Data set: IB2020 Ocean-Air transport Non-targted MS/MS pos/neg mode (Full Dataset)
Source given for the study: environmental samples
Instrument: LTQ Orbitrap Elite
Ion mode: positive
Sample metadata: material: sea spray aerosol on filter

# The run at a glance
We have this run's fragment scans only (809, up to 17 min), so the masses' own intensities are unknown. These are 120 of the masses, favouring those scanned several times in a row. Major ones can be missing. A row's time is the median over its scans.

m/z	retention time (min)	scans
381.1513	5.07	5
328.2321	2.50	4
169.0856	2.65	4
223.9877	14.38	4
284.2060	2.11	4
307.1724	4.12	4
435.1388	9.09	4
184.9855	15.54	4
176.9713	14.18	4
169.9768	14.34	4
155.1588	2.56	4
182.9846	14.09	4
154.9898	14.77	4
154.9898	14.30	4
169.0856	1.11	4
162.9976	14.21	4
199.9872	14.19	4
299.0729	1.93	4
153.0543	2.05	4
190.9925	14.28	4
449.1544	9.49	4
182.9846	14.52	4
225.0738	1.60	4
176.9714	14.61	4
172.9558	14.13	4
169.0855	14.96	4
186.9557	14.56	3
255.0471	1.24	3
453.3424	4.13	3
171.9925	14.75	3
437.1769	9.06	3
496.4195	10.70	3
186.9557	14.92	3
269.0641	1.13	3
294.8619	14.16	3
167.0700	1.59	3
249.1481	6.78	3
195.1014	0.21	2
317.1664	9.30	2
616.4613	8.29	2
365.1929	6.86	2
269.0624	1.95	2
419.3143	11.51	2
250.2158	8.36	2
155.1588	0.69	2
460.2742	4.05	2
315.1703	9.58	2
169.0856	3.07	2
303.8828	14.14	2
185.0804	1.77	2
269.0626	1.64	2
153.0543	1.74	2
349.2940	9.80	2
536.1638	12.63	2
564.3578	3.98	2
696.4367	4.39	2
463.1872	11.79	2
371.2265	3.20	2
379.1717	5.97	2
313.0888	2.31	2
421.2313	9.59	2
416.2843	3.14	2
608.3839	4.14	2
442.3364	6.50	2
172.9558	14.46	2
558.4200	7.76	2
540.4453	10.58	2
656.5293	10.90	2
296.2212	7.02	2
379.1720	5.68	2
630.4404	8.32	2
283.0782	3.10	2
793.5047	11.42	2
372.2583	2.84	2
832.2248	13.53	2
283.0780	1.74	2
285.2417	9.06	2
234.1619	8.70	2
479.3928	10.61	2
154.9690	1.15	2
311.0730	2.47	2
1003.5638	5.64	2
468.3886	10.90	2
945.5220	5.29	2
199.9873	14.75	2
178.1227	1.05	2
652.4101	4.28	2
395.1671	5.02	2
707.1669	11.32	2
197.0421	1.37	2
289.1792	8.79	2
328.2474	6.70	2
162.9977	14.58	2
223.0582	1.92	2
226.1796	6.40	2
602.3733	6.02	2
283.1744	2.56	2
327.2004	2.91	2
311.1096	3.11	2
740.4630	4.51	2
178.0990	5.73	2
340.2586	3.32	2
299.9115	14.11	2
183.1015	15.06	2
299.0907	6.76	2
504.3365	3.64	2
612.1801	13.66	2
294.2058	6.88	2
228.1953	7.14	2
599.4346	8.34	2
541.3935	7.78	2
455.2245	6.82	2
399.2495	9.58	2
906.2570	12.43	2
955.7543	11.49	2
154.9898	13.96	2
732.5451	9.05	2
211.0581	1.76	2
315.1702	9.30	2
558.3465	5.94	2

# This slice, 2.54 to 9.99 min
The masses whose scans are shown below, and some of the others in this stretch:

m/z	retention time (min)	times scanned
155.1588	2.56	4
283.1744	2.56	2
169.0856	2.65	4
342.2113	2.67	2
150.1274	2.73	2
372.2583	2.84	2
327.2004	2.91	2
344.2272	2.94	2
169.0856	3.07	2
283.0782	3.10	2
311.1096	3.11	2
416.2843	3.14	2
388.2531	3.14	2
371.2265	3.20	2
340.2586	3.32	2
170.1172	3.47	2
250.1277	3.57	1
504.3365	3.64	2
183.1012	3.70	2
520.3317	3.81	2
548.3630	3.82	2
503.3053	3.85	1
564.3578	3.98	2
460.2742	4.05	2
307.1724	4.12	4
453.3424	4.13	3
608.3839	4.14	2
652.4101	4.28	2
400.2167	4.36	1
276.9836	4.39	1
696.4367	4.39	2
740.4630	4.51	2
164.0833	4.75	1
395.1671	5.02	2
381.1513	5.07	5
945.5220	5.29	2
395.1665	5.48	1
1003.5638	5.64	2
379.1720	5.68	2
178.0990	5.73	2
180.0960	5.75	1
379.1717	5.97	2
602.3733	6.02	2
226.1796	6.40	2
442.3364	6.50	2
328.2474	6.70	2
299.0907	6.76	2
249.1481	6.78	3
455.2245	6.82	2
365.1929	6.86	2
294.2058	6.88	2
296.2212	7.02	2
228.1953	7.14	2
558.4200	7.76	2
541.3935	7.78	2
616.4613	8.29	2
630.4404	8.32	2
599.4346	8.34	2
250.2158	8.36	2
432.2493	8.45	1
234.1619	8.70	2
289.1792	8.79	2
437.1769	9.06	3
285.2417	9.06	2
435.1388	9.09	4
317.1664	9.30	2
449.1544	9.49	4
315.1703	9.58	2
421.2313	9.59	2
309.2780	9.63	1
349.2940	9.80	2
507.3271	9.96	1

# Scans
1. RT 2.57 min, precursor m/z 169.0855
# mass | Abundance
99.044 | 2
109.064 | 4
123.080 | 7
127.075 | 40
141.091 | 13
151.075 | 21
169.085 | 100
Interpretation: Likely formula C9H12O3 ([M+H]+, ion C9H13O3+). (p = 0.92).
Peak formulas, by exact mass: m/z 99.044 C5H7O2+ (C4H6O lost); m/z 109.064 C7H9O+ (C2H4O2 lost); m/z 123.080 C8H11O+ (CH2O2 lost); m/z 127.075 C7H11O2+ (C2H2O lost); m/z 141.091 C8H13O2+ (CO lost); m/z 151.075 C9H11O2+ (H2O lost); m/z 169.085 precursor
Candidates for C9H12O3 [M+H]+, with the chance of each: 3-methyl-4,7-dioxooct-2-enal, CC(=O)CCC(=O)C(C)=CC=O (6%); 3-acetyl-4-methylhex-3-ene-2,5-dione, CC(=O)C(C)=C(C(C)=O)C(C)=O (5%); 4-acetylhept-3-ene-2,6-dione, CC(=O)C=C(CC(C)=O)C(C)=O (4%); CC(=O)C1=C(C)OC2OCCC12 (4%); something else (81%)

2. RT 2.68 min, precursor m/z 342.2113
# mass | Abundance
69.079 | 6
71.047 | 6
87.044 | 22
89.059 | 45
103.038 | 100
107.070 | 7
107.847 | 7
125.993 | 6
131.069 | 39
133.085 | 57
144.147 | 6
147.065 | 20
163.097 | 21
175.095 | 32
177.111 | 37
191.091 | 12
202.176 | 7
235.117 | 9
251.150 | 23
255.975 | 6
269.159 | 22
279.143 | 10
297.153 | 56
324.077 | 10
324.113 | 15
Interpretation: Ion formula C14H32NO8+; adduct and structure open. (p = 0.98).
Peak formulas, by exact mass: m/z 87.044 C4H7O2+; m/z 89.059 C4H9O2+; m/z 103.038 C4H7O3+; m/z 107.070 C4H11O3+; m/z 131.069 C6H11O3+; m/z 133.085 C6H13O3+; m/z 147.065 C6H11O4+; m/z 175.095 C8H15O4+; m/z 177.111 C8H17O4+; m/z 251.150 C14H21NO3+•; m/z 269.159 C11H25O7+ (C3H7NO lost); m/z 279.143 C12H23O7+; m/z 297.153 C12H25O8+ (C2H7N lost)

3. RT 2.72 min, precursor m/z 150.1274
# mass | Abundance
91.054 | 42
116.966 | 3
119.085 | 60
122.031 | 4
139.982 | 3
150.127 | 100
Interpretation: Ion formula C10H16N+; adduct and structure open. (p = 1.00).
Peak formulas, by exact mass: m/z 91.054 C7H7+ (C3H9N lost); m/z 119.085 C9H11+ (CH5N lost); m/z 150.127 precursor

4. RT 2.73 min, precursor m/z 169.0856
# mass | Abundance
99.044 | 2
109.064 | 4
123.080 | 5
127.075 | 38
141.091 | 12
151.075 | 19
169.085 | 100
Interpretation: Likely formula C9H12O3 ([M+H]+, ion C9H13O3+). (p = 0.92).
Peak formulas, by exact mass: m/z 99.044 C5H7O2+ (C4H6O lost); m/z 109.064 C7H9O+ (C2H4O2 lost); m/z 123.080 C8H11O+ (CH2O2 lost); m/z 127.075 C7H11O2+ (C2H2O lost); m/z 141.091 C8H13O2+ (CO lost); m/z 151.075 C9H11O2+ (H2O lost); m/z 169.085 precursor
Candidates for C9H12O3 [M+H]+, with the chance of each: 3-methyl-4,7-dioxooct-2-enal, CC(=O)CCC(=O)C(C)=CC=O (6%); 3-acetyl-4-methylhex-3-ene-2,5-dione, CC(=O)C(C)=C(C(C)=O)C(C)=O (5%); 4-acetylhept-3-ene-2,6-dione, CC(=O)C=C(CC(C)=O)C(C)=O (4%); CC(=O)C1=C(C)OC2OCCC12 (4%); something else (81%)

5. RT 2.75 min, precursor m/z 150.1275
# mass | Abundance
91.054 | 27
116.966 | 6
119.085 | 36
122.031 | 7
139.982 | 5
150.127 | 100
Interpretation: Ion formula C10H16N+; adduct and structure open. (p = 1.00).
Peak formulas, by exact mass: m/z 91.054 C7H7+ (C3H9N lost); m/z 119.085 C9H11+ (CH5N lost); m/z 150.127 precursor

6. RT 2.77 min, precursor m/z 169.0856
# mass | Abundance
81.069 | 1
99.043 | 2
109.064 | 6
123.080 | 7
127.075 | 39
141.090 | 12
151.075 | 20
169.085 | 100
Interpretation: Likely formula C9H12O3 ([M+H]+, ion C9H13O3+). (p = 0.92).
Peak formulas, by exact mass: m/z 99.043 C5H7O2+ (C4H6O lost); m/z 109.064 C7H9O+ (C2H4O2 lost); m/z 123.080 C8H11O+ (CH2O2 lost); m/z 127.075 C7H11O2+ (C2H2O lost); m/z 141.090 C8H13O2+ (CO lost); m/z 151.075 C9H11O2+ (H2O lost); m/z 169.085 precursor
Candidates for C9H12O3 [M+H]+, with the chance of each: 3-methyl-4,7-dioxooct-2-enal, CC(=O)CCC(=O)C(C)=CC=O (6%); 3-acetyl-4-methylhex-3-ene-2,5-dione, CC(=O)C(C)=C(C(C)=O)C(C)=O (5%); 4-acetylhept-3-ene-2,6-dione, CC(=O)C=C(CC(C)=O)C(C)=O (4%); CC(=O)C1=C(C)OC2OCCC12 (4%); something else (81%)

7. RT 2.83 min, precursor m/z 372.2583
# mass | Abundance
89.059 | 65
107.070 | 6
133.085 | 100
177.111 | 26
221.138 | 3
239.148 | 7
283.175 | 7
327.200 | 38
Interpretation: Likely formula C16H34O8 ([M+NH4]+, ion C16H38NO8+). (p = 0.95). Class: Organooxygen compounds.
Peak formulas, by exact mass: m/z 89.059 C4H9O2+; m/z 107.070 C4H11O3+; m/z 133.085 C6H13O3+; m/z 177.111 C8H17O4+; m/z 239.148 C10H23O6+; m/z 283.175 C12H27O7+ (C4H11NO lost); m/z 327.200 C14H31O8+ (C2H7N lost)
Candidates for C16H34O8 [M+NH4]+, with the chance of each: CCOCCOCCOCCOCCOCCOCCOCCO (20%); something else (80%)

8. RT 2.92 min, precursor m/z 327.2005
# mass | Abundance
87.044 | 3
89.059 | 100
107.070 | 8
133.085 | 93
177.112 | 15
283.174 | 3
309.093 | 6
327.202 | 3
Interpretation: Ion formula C14H31O8+; adduct and structure open. (p = 1.00).
Peak formulas, by exact mass: m/z 89.059 C4H9O2+; m/z 107.070 C4H11O3+; m/z 133.085 C6H13O3+; m/z 177.112 C8H17O4+; m/z 327.202 precursor

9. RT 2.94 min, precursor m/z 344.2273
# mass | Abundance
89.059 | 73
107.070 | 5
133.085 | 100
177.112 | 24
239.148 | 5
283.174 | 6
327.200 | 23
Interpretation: heptaethylene glycol, OCCOCCOCCOCCOCCOCCOCCO; C14H30O8, [M+NH4]+. No standard was run. (p = 0.96). Class: Organooxygen compounds.
Peak formulas, by exact mass: m/z 89.059 C4H9O2+ (piece *CCOCCO); m/z 107.070 C4H11O3+ (piece *OCCOCCO); m/z 133.085 C6H13O3+ (piece *CCOCCOCCO); m/z 177.112 C8H17O4+ (piece *CCOCCOCCOCCO); m/z 239.148 C10H23O6+ (piece *OCCOCCOCCOCCOCCO); m/z 283.174 C12H27O7+ (piece *OCCOCCOCCOCCOCCOCCO); m/z 327.200 C14H31O8+ (NH3 lost)
Candidates for C14H30O8 [M+NH4]+, with the chance of each: heptaethylene glycol, OCCOCCOCCOCCOCCOCCOCCO (96%); something else (4%)

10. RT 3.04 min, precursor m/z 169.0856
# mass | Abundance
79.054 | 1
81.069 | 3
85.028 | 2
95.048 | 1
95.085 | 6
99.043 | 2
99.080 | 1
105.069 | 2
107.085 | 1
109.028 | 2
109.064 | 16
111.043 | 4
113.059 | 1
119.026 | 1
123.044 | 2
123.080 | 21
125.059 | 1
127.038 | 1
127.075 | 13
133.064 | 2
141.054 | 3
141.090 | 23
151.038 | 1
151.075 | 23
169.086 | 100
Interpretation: Likely formula C9H12O3 ([M+H]+, ion C9H13O3+). (p = 0.83).
Peak formulas, by exact mass: m/z 81.069 C6H9+ (C3H4O3 lost); m/z 85.028 C4H5O2+ (C5H8O lost); m/z 95.048 C6H7O+ (C3H6O2 lost); m/z 95.085 C7H11+ (C2H2O3 lost); m/z 99.043 C5H7O2+ (C4H6O lost); m/z 105.069 C8H9+ (CH2O2 + H2O lost); m/z 107.085 C8H11+ (CH2O3 lost); m/z 109.028 C6H5O2+ (C3H8O lost); m/z 109.064 C7H9O+ (C2H4O2 lost); m/z 111.043 C6H7O2+ (C3H6O lost); m/z 123.044 C7H7O2+ (C2H6O lost); m/z 123.080 C8H11O+ (CH2O2 lost); m/z 125.059 C7H9O2+ (C2H4O lost); m/z 127.038 C6H7O3+ (C3H6 lost); m/z 127.075 C7H11O2+ (C2H2O lost); m/z 133.064 C9H9O+ (2 H2O lost); m/z 141.054 C7H9O3+ (C2H4 lost); m/z 141.090 C8H13O2+ (CO lost); m/z 151.075 C9H11O2+ (H2O lost); m/z 169.086 precursor
Candidates for C9H12O3 [M+H]+, with the chance of each: 3-methyl-2-(3-oxobutyl)-2H-furan-5-one, CC(=O)CCC1OC(=O)C=C1C (13%); 3,5-dimethyl-5-(2-oxopropyl)furan-2-one, CC(=O)CC1(C)C=C(C)C(=O)O1 (4%); 8-oxaspiro[4.5]decane-7,9-dione, O=C1CC2(CCCC2)CC(=O)O1 (3%); something else (80%)

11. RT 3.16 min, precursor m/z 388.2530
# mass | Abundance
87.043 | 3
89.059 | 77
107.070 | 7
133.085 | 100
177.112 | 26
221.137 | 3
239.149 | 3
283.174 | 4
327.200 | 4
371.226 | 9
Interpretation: Octaethylene glycol, OCCOCCOCCOCCOCCOCCOCCOCCO; C16H34O9, [M+NH4]+. No standard was run. (p = 0.90).
Peak formulas, by exact mass: m/z 89.059 C4H9O2+ (piece *CCOCCO); m/z 107.070 C4H11O3+ (piece *OCCOCCO); m/z 133.085 C6H13O3+ (piece *CCOCCOCCO); m/z 177.112 C8H17O4+ (piece *CCOCCOCCOCCO); m/z 371.226 C16H35O9+ (NH3 lost)
Candidates for C16H34O9 [M+NH4]+, with the chance of each: Octaethylene glycol, OCCOCCOCCOCCOCCOCCOCCOCCO (90%); something else (10%)

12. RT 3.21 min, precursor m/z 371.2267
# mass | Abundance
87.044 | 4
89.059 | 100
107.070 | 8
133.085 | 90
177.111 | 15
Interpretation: Comes out with scan 11, and the two masses fit one molecule, C16H34O9, as [M+NH4]+ there and [M+H]+ here. So this ion is probably C16H35O9+.
Peak formulas, by exact mass: m/z 87.044 C4H7O2+; m/z 89.059 C4H9O2+; m/z 107.070 C4H11O3+; m/z 133.085 C6H13O3+; m/z 177.111 C8H17O4+

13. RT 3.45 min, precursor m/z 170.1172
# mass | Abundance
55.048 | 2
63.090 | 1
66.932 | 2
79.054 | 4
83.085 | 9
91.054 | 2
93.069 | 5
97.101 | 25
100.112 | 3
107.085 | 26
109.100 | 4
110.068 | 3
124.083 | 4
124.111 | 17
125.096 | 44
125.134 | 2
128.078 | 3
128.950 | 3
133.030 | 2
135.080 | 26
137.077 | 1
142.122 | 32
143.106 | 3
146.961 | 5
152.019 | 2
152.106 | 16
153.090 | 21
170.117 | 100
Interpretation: Ion formula C9H16NO2+; adduct and structure open. (p = 1.00).
Peak formulas, by exact mass: m/z 79.054 C6H7+ (C3H9NO2 lost); m/z 83.085 C6H11+ (C3H5NO2 lost); m/z 91.054 C7H7+; m/z 93.069 C7H9+ (C2H7NO2 lost); m/z 97.101 C7H13+ (C2H3NO2 lost); m/z 100.112 C6H14N+ (C3H2O2 lost); m/z 107.085 C8H11+ (CH5NO2 lost); m/z 109.100 C8H13+ (CH3NO2 lost); m/z 124.111 C8H14N+ (CH2O2 lost); m/z 125.096 C8H13O+ (CH3NO lost); m/z 135.080 C9H11O+ (H2O + NH3 lost); m/z 142.122 C8H16NO+ (CO lost); m/z 143.106 C8H15O2+ (HCN lost); m/z 152.106 C9H14NO+ (H2O lost); m/z 153.090 C9H13O2+ (NH3 lost); m/z 170.117 precursor
Candidates for C9H17NO3 [M+H-H2O]+, with the chance of each: 9-amino-9-oxononanoic acid, NC(=O)CCCCCCCC(=O)O (10%); something else (90%)

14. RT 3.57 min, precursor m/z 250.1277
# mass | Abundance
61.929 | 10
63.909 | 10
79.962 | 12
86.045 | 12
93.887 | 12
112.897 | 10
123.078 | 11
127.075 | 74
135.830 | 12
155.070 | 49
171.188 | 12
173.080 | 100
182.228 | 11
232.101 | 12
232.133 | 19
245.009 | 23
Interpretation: Ion formula probably C10H20NO6+. This scan alone may not settle the call. (p = 0.73).
Peak formulas, by exact mass: m/z 127.075 C7H11O2+; m/z 155.070 C8H11O3+; m/z 173.080 C8H13O4+ (C2H7NO2 lost)

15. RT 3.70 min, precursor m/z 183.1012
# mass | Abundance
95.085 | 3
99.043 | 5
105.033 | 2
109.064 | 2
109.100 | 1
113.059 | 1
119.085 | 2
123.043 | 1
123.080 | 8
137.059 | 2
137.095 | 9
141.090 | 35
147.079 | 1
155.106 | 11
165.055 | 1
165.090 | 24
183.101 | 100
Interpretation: Ion formula C10H15O3+; adduct and structure open. (p = 1.00).
Peak formulas, by exact mass: m/z 95.085 C7H11+ (C3H4O3 lost); m/z 99.043 C5H7O2+ (C5H8O lost); m/z 105.033 C7H5O+; m/z 109.064 C7H9O+ (C3H6O2 lost); m/z 119.085 C9H11+ (CH2O2 + H2O lost); m/z 123.043 C7H7O2+ (C3H8O lost); m/z 123.080 C8H11O+ (C2H4O2 lost); m/z 137.059 C8H9O2+ (C2H6O lost); m/z 137.095 C9H13O+ (CH2O2 lost); m/z 141.090 C8H13O2+ (C2H2O lost); m/z 155.106 C9H15O2+ (CO lost); m/z 165.090 C10H13O2+ (H2O lost); m/z 183.101 precursor

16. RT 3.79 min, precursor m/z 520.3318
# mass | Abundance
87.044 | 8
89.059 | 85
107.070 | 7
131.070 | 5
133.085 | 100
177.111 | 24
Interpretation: C22H46O12, seen as [M+NH4]+. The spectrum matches undecaethylene glycol, O(CCOCCOCCOCCO)CCOCCOCCOCCOCCOCCOCCO (MSI level 2).
Peak formulas, by exact mass: m/z 87.044 C4H7O2+; m/z 89.059 C4H9O2+ (piece *CCOCCO); m/z 131.070 C6H11O3+; m/z 133.085 C6H13O3+ (piece *CCOCCOCCO); m/z 177.111 C8H17O4+ (piece *CCOCCOCCOCCO)

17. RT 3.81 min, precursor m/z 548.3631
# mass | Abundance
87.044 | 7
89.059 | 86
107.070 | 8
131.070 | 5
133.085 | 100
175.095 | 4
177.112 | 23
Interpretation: Likely formula C24H50O12 ([M+NH4]+, ion C24H54NO12+). (p = 0.95). Class: Organooxygen compounds.
Peak formulas, by exact mass: m/z 87.044 C4H7O2+; m/z 89.059 C4H9O2+; m/z 107.070 C4H11O3+; m/z 131.070 C6H11O3+; m/z 133.085 C6H13O3+; m/z 177.112 C8H17O4+
Candidates for C24H50O12 [M+NH4]+, with the chance of each: CCOCCOCCOCCOCCOCCOCCOCCOCCOCCOCCOCCO (in silico) (13%); something else (87%)

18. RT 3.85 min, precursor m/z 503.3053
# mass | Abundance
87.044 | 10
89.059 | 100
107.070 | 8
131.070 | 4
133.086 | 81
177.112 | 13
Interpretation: Comes out with scan 16, and the two masses fit one molecule, C22H46O12, as [M+NH4]+ there and [M+H]+ here. undecaethylene glycol, C22H46O12, [M+H]+, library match (level 2). SMILES OCCOCCOCCOCCOCCOCCOCCOCCOCCOCCOCCO.
Peak formulas, by exact mass: m/z 87.044 C4H7O2+; m/z 89.059 C4H9O2+ (piece *CCOCCO); m/z 107.070 C4H11O3+ (piece *OCCOCCO); m/z 131.070 C6H11O3+; m/z 133.086 C6H13O3+ (piece *CCOCCOCCO); m/z 177.112 C8H17O4+ (piece *CCOCCOCCOCCO)

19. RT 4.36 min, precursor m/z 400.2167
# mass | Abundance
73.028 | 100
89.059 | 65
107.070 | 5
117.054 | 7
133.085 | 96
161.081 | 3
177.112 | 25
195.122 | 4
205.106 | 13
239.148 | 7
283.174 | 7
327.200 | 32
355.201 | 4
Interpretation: Ion formula probably C16H34NO10+. (p = 0.65).
Peak formulas, by exact mass: m/z 73.028 C3H5O2+; m/z 89.059 C4H9O2+; m/z 107.070 C4H11O3+; m/z 117.054 C5H9O3+; m/z 133.085 C6H13O3+; m/z 177.112 C8H17O4+; m/z 205.106 C9H17O5+; m/z 239.148 C10H23O6+; m/z 283.174 C12H27O7+; m/z 327.200 C14H31O8+ (C2H3NO2 lost)
Candidates for C16H30O10 [M+NH4]+, with the chance of each: O=C(O)CCOCCOCCOCCOCCOCCOCCC(=O)O (38%); O=COCCOCCOCCOCCOCCOCCOCCOC=O (in silico) (3%); something else (59%)

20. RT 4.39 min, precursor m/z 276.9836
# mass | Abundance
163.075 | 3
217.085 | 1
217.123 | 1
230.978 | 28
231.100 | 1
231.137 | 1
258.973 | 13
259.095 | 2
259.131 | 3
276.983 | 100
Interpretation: Likely inorganic or metal-containing ion. (p = 0.80)

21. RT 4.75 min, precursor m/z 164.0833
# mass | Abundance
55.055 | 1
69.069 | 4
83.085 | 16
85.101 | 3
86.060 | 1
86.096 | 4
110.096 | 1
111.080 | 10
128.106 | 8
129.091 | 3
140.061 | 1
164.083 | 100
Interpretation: Ion formula probably C7H15ClNO+. (p = 0.59).
Peak formulas, by exact mass: m/z 55.055 C4H7+; m/z 69.069 C5H9+ (C2H6ClNO lost); m/z 83.085 C6H11+ (CH4ClNO lost); m/z 85.101 C6H13+ (CH2ClNO lost); m/z 86.060 C4H8NO+ (C3H7Cl lost); m/z 86.096 C5H12N+ (C2H3ClO lost); m/z 110.096 C7H12N+; m/z 128.106 C7H14NO+ (HCl lost); m/z 164.083 precursor
Candidates for C7H14ClNO [M+H]+, with the chance of each: 7-chloroheptanamide, NC(=O)CCCCCCCl (23%); something else (77%)

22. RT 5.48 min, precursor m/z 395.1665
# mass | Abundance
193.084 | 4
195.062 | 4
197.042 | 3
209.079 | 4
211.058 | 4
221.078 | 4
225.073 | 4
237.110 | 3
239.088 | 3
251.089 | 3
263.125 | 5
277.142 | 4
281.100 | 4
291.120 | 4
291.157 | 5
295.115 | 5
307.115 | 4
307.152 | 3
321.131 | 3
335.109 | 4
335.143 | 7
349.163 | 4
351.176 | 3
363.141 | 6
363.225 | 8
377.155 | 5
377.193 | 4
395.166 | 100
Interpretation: Ion formula probably C18H28NaO8+. (p = 0.81).
Peak formulas, by exact mass: m/z 193.084 C11H13O3+; m/z 195.062 C8H12NaO4+; m/z 197.042 C7H10NaO5+; m/z 211.058 C8H12NaO5+; m/z 221.078 C10H14NaO4+; m/z 225.073 C9H14NaO5+; m/z 237.110 C11H18NaO4+; m/z 239.088 C10H16NaO5+; m/z 251.089 C11H16NaO5+; m/z 263.125 C13H20NaO4+; m/z 277.142 C16H21O4+; m/z 281.100 C14H17O6+; m/z 291.120 C14H20NaO5+; m/z 295.115 C13H20NaO6+; m/z 307.115 C14H20NaO6+ (C4H8O2 lost); m/z 307.152 C17H23O5+; m/z 321.131 C17H21O6+; m/z 335.109 C15H20NaO7+ (C3H8O lost); m/z 351.176 C17H28NaO6+ (CO2 lost); m/z 363.141 C17H24NaO7+ (CH4O lost); m/z 377.155 C18H26NaO7+ (H2O lost); m/z 395.166 precursor

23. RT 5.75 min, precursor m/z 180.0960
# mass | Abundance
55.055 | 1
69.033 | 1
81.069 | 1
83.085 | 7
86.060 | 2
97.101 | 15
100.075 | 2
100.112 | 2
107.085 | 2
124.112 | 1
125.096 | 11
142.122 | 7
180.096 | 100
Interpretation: [M+H]+ of C8H16ClNO; best candidate, uncertain: 8-chlorooctanamide, NC(=O)CCCCCCCCl. What was isolated is the M+2 isotope of that ion. (p = 0.53)

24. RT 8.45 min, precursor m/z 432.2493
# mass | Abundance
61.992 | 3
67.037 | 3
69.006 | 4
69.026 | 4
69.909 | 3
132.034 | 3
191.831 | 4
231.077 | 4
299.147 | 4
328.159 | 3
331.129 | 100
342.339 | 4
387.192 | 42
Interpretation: Mass differences fit C2H7N to 387.192.

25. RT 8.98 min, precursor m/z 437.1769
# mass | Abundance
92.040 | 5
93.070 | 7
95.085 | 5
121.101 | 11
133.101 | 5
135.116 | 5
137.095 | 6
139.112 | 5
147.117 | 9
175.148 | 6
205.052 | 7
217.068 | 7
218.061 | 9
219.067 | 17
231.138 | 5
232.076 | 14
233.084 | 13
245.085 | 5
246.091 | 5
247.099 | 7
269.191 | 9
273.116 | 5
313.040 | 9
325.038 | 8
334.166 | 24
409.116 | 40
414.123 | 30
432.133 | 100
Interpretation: By mass alone: 137.095 C9H13O+, 135.116 C10H15+, 121.101 C9H13+, 93.070 C7H9+.

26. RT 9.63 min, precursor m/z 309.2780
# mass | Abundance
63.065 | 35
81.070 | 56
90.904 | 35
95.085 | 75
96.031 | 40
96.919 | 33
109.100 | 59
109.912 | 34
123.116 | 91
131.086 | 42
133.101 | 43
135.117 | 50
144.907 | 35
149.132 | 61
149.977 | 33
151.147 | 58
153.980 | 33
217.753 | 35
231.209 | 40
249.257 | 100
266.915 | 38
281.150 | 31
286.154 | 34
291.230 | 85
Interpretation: Likely formula C20H36O2 ([M+H]+, ion C20H37O2+). (p = 0.87).
Peak formulas, by exact mass: m/z 81.070 C6H9+; m/z 95.085 C7H11+; m/z 109.100 C8H13+; m/z 123.116 C9H15+; m/z 131.086 C10H11+; m/z 133.101 C10H13+; m/z 135.117 C10H15+; m/z 149.132 C11H17+; m/z 151.147 C11H19+; m/z 231.209 C17H27+; m/z 249.257 C18H33+ (C2H4O2 lost)

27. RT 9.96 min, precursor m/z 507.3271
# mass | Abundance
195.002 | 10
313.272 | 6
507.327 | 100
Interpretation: Ion formula probably C27H48NaO7+. Another ion of the same compound would help confirm this.

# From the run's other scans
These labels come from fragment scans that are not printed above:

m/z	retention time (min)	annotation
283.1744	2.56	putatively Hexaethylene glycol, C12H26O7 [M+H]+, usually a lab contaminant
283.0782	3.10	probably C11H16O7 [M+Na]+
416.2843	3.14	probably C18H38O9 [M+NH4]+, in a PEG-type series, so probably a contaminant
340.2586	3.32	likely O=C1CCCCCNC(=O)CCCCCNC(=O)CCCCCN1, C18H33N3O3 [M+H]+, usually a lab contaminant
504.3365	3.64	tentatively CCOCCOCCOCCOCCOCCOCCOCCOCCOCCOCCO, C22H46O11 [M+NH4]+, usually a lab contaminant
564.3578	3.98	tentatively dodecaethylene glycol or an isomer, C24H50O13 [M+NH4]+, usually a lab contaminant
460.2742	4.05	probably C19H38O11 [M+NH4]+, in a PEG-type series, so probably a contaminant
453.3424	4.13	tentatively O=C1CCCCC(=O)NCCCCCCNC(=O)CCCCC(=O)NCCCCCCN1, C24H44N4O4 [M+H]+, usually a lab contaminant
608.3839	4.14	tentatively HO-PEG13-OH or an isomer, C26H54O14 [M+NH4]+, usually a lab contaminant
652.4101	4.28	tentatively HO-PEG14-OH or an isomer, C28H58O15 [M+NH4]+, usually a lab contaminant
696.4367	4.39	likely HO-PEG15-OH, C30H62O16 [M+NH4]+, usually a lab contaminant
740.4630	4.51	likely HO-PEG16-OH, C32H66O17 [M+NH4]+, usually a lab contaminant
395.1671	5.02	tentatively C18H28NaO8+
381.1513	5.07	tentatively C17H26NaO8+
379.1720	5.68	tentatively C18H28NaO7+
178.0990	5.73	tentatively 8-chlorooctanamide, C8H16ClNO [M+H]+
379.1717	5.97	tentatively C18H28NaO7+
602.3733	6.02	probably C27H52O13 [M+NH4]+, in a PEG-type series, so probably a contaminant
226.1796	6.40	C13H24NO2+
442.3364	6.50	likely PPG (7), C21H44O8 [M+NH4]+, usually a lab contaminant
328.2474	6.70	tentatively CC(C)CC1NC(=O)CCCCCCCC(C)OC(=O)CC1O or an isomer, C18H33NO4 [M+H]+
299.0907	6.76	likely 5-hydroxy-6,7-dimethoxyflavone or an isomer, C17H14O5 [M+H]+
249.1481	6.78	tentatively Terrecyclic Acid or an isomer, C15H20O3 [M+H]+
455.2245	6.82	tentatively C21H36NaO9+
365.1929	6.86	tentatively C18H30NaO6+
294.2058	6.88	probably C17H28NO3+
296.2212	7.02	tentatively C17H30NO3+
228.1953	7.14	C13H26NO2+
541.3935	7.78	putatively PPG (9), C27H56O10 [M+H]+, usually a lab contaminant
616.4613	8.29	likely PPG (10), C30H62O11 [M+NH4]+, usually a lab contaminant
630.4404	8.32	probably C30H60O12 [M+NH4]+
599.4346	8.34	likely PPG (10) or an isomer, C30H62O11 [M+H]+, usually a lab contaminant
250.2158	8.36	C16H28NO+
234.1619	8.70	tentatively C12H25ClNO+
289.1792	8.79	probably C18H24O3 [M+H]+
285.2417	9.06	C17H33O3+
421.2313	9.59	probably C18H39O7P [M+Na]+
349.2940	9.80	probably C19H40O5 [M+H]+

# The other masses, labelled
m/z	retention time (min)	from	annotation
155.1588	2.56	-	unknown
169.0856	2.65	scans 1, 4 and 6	probably C9H12O3 [M+H]+
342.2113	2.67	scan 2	C14H32NO8+
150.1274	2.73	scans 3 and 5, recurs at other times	C10H16N+ (perhaps background, or a peak's tail)
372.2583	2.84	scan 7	probably C16H34O8 [M+NH4]+, in a PEG-type series, so probably a contaminant
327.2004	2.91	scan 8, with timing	probably [M+H]+ of the molecule that gives 344.2272 (heptaethylene glycol), usually a lab contaminant
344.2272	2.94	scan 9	heptaethylene glycol, C14H30O8 [M+NH4]+, usually a lab contaminant
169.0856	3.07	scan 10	probably C9H12O3 [M+H]+
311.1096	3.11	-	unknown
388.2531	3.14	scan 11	Octaethylene glycol, C16H34O9 [M+NH4]+, usually a lab contaminant
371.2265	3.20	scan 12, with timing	probably [M+H]+ of the molecule that gives 388.2531 (Octaethylene glycol), usually a lab contaminant
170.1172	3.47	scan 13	C9H16NO2+
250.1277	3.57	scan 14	tentatively C10H20NO6+
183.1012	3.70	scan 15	C10H15O3+
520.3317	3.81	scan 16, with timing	probably [M+NH4]+ of the molecule that gives 503.3053 (putatively undecaethylene glycol), usually a lab contaminant
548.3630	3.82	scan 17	probably C24H50O12 [M+NH4]+, in a PEG-type series, so probably a contaminant
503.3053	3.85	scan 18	putatively undecaethylene glycol, C22H46O12 [M+H]+, usually a lab contaminant
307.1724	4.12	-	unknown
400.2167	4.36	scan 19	tentatively C16H34NO10+
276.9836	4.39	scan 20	probably an inorganic or metal-containing ion
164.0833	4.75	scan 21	tentatively C7H15ClNO+
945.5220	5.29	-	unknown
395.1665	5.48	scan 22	tentatively C18H28NaO8+
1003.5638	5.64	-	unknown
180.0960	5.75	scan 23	perhaps an isotope peak of C8H17ClNO+
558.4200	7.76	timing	probably [M+NH4]+ of the molecule that gives 541.3935 (putatively PPG (9)), usually a lab contaminant
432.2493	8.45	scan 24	unknown
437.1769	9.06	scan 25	unknown
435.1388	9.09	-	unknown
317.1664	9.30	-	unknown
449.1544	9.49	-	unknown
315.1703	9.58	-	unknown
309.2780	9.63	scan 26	probably C20H36O2 [M+H]+
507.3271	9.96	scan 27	tentatively C27H48NaO7+

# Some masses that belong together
- At 2.94 min, 2 masses probably come from one molecule, heptaethylene glycol (C14H30O8), usually a lab contaminant: 344.2272 [M+NH4]+ and 327.2004 [M+H]+.
- At 3.14 min, 2 masses probably come from one molecule, Octaethylene glycol (C16H34O9), usually a lab contaminant: 388.2531 [M+NH4]+ and 371.2265 [M+H]+.
- At 3.85 min, 2 masses probably come from one molecule, putatively undecaethylene glycol (C22H46O12), usually a lab contaminant: 503.3053 [M+H]+ and 520.3317 [M+NH4]+.
- At 7.78 min, 2 masses probably come from one molecule, putatively PPG (9) (C27H56O10), usually a lab contaminant: 541.3935 [M+H]+ and 558.4200 [M+NH4]+.